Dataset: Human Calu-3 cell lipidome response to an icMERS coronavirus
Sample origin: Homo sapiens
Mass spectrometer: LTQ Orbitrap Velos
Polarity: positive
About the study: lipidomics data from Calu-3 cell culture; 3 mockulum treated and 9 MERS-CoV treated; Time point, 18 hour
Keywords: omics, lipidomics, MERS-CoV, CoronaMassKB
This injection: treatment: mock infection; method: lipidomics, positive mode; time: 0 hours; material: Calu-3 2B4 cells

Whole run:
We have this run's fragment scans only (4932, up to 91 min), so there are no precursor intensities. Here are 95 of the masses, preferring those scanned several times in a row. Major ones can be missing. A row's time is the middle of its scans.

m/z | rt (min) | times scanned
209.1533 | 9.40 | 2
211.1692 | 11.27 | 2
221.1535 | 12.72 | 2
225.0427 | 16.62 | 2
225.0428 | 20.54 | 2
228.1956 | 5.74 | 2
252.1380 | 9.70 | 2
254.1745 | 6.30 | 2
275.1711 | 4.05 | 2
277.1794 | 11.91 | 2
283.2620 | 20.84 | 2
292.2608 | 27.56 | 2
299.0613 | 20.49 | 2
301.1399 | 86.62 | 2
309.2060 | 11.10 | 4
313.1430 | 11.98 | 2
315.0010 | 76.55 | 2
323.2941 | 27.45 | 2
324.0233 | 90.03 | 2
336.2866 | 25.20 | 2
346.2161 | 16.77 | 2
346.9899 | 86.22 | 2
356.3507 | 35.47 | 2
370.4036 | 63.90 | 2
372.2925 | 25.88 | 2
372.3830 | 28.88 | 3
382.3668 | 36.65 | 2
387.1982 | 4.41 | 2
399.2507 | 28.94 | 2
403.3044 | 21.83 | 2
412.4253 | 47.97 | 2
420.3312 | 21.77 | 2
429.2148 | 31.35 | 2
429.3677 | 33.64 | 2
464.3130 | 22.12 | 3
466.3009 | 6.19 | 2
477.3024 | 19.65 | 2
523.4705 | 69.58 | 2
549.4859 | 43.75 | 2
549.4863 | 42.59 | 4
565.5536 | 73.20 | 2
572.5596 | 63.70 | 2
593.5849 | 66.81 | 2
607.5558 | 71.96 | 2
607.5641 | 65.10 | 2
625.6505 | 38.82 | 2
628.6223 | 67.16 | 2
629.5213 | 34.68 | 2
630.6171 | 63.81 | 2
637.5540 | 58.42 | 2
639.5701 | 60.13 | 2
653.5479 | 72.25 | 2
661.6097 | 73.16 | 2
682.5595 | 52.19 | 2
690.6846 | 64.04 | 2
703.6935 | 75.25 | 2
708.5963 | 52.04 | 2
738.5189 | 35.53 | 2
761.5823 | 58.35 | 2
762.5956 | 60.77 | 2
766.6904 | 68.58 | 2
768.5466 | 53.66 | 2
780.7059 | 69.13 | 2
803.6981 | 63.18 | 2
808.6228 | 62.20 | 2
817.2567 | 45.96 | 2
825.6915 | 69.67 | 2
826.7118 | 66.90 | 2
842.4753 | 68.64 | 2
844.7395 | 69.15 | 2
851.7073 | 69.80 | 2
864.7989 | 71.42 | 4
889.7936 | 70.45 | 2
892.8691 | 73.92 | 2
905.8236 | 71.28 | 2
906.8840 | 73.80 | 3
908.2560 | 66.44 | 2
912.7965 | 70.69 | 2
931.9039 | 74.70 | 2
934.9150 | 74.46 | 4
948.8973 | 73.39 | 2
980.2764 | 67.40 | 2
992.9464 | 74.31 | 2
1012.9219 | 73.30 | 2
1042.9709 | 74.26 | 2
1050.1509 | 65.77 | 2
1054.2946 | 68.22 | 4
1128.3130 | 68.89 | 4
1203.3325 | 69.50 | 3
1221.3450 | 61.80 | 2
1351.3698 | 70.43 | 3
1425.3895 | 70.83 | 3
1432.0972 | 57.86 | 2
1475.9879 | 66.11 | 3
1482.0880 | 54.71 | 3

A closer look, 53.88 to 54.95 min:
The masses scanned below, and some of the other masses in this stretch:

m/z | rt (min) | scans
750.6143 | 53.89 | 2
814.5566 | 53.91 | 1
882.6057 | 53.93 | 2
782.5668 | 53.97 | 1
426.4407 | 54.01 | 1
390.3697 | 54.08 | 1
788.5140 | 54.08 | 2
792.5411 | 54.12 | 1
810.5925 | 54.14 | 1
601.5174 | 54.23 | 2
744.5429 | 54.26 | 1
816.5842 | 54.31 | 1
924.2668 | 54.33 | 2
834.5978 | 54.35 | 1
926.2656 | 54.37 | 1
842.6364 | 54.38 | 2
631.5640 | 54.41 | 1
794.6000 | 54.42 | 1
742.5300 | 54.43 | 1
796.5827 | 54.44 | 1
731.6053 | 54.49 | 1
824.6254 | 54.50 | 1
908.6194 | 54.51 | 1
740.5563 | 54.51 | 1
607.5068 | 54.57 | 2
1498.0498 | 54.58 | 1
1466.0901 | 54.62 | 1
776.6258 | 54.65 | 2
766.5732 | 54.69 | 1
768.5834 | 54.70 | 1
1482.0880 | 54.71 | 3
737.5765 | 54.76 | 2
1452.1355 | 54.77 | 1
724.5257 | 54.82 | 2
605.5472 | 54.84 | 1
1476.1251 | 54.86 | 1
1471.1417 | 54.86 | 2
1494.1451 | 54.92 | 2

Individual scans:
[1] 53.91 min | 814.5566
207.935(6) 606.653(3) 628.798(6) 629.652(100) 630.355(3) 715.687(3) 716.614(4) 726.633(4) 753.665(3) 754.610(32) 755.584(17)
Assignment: Tentative composition C44H81NO10P+. This scan alone may not settle the call. Much of the strong signal is not assigned to this ion.

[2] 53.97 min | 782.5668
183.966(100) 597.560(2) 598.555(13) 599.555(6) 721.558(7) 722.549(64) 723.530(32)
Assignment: Tentative composition C44H81NO8P+. This scan alone may not settle the call.
Peaks: 598.555: C40H72NO2+; 599.555: C37H76O3P+; 722.549: C42H77NO6P+ (loss of C2H4O2); 723.530: C42H76O7P+ (loss of C2H5NO)

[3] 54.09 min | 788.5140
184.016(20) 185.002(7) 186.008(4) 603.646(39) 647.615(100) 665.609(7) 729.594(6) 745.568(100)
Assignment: Tentative composition C43H76NNaO8P+. This scan alone may not settle the call. Much of the strong signal is not assigned to this ion.

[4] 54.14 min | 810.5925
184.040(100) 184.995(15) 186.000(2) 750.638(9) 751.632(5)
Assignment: Likely formula C46H84NO8P ([M+H]+, ion C46H85NO8P+). Likely class: Glycerophospholipids.
Peaks: 184.040: C11H6NO2+

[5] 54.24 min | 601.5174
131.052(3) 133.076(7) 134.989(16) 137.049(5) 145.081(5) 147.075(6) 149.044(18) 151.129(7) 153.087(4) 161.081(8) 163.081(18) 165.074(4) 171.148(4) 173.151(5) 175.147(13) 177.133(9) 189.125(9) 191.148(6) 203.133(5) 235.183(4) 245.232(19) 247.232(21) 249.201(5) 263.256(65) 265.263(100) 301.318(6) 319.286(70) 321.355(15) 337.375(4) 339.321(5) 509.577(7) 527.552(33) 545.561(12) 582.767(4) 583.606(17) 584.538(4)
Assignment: Tentative composition C39H69O4+. Much of the strong signal is not assigned to this ion.

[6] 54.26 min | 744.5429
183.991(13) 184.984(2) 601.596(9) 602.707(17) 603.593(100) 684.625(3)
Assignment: Probably PE 36:3, C41H76NO8P, as [M+H]+. What was isolated is the M+2 isotope of that ion.

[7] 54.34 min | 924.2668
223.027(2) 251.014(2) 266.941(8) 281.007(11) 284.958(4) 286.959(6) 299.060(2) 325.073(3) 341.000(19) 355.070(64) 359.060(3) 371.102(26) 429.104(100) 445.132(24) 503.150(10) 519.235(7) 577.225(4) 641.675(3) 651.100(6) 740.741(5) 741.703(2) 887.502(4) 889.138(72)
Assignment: Likely siloxane background ion. This scan alone may not settle the call.

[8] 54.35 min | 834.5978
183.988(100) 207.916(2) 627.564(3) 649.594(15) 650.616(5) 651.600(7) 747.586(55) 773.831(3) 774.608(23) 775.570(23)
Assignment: Tentative composition C48H85NO8P+. This scan alone may not settle the call.

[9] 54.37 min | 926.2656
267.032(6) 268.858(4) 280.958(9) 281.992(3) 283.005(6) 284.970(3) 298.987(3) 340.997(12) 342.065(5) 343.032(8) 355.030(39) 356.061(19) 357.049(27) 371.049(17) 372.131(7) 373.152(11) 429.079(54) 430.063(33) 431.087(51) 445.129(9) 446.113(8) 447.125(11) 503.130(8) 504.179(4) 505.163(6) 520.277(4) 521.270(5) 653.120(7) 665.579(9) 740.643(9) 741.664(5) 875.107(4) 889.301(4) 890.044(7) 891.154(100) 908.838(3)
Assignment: Likely siloxane background ion. This scan alone may not settle the call.

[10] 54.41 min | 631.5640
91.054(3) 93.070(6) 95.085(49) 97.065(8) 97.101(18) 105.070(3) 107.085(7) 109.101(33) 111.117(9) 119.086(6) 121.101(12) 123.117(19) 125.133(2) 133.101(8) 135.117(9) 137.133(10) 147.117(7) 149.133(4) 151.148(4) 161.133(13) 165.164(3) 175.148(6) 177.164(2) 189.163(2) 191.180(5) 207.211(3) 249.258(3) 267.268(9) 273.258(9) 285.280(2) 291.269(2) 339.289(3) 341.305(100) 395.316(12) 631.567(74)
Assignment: Likely formula C41H76O5 ([M+H-H2O]+, ion C41H75O4+). Likely class: Glycerolipids.
Peaks: 93.070: C7H9+; 95.085: C7H11+; 97.065: C6H9O+; 97.101: C7H13+; 107.085: C8H11+; 109.101: C8H13+; 111.117: C8H15+; 119.086: C9H11+; 121.101: C9H13+; 123.117: C9H15+; 133.101: C10H13+; 135.117: C10H15+; 137.133: C10H17+; 147.117: C11H15+; 151.148: C11H19+; 161.133: C12H17+; 175.148: C13H19+; 191.180: C14H23+; 267.268: C18H35O+; 273.258: C20H33+; 341.305: C21H41O3+; 395.316: C24H43O4+; 631.567: C41H75O4+ (precursor)

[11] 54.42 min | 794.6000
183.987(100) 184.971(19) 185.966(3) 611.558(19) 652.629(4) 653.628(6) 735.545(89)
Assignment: Tentative composition C46H85NO7P+. This scan alone may not settle the call.

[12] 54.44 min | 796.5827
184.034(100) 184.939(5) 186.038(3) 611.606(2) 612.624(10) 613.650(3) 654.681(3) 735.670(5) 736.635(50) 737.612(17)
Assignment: Tentative composition C45H83NO8P+. This scan alone may not settle the call.

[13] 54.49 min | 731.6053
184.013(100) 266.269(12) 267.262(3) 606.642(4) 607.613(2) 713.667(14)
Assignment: Tentative composition C41H84N2O6P+. This scan alone may not settle the call.

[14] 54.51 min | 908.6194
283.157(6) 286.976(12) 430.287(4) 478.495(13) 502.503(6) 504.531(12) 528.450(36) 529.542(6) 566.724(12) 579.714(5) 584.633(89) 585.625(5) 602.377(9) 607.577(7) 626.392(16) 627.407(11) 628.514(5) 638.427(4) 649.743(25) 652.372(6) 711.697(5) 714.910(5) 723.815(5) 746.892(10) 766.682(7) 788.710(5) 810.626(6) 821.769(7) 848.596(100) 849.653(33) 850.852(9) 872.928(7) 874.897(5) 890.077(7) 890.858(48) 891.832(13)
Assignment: Tentative composition C47H91NO13P+. This scan alone may not settle the call.

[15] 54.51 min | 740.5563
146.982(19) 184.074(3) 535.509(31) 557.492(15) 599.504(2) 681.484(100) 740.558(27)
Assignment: A weak lead: PC O-32:1, C40H80NO7P, [M+Na]+.
Peaks: 146.982: C2H5NaO4P+; 681.484: C37H71NaO7P+ (loss of C3H9N); 740.558: C40H80NNaO7P+ (precursor)

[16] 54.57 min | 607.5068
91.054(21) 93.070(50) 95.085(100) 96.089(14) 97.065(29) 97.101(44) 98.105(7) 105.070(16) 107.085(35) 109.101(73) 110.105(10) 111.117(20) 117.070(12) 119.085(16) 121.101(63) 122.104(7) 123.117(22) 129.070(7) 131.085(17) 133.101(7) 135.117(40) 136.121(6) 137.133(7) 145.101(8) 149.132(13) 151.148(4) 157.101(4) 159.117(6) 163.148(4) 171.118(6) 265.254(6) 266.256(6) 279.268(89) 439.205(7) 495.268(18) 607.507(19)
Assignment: Tentative composition C41H67O3+.
Peaks: 91.054: C7H7+; 93.070: C7H9+; 95.085: C7H11+; 97.065: C6H9O+; 97.101: C7H13+; 105.070: C8H9+; 107.085: C8H11+; 109.101: C8H13+; 111.117: C8H15+; 117.070: C9H9+; 119.085: C9H11+; 121.101: C9H13+; 123.117: C9H15+; 129.070: C10H9+; 131.085: C10H11+; 133.101: C10H13+; 135.117: C10H15+; 137.133: C10H17+; 145.101: C11H13+; 149.132: C11H17+; 151.148: C11H19+; 157.101: C12H13+; 159.117: C12H15+; 163.148: C12H19+; 171.118: C13H15+; 279.268: C19H35O+; 607.507: C41H67O3+ (precursor)

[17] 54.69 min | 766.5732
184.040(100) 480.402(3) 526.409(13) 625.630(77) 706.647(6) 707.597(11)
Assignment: Tentative composition C44H81NO7P+.

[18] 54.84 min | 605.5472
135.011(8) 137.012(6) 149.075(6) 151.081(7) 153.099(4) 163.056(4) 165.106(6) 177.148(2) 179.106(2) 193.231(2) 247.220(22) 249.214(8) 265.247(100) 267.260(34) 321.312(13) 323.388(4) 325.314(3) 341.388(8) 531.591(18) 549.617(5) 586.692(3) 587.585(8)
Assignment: Tentative composition C39H73O4+. This scan alone may not settle the call. Much of the strong signal is not assigned to this ion.

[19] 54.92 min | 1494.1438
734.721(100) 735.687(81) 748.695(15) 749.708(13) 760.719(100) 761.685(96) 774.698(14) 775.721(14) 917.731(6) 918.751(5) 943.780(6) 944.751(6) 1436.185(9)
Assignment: Tentative composition C80H164N2NaO16P2+. This ion alone may not settle the call. Much of the strong signal is not assigned to this ion.

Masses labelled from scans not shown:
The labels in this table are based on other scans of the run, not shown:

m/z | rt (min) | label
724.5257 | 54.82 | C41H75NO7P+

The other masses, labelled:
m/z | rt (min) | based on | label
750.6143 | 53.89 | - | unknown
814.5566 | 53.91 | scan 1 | tentatively C44H81NO10P+ (the spectrum may be mixed)
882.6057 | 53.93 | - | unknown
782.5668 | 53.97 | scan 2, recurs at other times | tentatively C44H81NO8P+ (perhaps background, or a peak's tail)
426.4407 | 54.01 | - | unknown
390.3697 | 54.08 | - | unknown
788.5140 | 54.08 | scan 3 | tentatively C43H76NNaO8P+ (the spectrum may be mixed)
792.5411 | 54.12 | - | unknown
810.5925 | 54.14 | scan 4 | probably C46H84NO8P [M+H]+
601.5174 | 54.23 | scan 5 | tentatively C39H69O4+ (the spectrum may be mixed)
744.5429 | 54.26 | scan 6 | perhaps an isotope peak of C41H77NO8P+
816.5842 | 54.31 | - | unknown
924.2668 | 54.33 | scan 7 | probably a siloxane background ion
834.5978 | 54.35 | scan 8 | tentatively C48H85NO8P+
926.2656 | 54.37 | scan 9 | probably a siloxane background ion
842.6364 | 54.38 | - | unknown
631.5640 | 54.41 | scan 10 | probably C41H76O5 [M+H-H2O]+
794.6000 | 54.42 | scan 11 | tentatively C46H85NO7P+
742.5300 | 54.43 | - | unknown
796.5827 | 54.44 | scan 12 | tentatively C45H83NO8P+
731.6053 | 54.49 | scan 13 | tentatively C41H84N2O6P+
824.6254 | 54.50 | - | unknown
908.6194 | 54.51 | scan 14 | tentatively C47H91NO13P+
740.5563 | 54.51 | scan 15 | tentatively PC O-32:1, C40H80NO7P [M+Na]+
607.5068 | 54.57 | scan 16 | tentatively C41H67O3+
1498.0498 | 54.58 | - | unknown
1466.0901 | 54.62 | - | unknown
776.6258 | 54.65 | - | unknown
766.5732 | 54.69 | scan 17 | tentatively C44H81NO7P+
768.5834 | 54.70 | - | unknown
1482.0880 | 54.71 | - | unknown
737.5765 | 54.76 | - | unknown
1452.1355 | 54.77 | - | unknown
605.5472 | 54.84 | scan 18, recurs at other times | tentatively C39H73O4+ (the spectrum may be mixed) (perhaps background, or a peak's tail)
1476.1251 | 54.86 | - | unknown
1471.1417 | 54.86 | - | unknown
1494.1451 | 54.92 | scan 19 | tentatively C80H164N2NaO16P2+ (the spectrum may be mixed)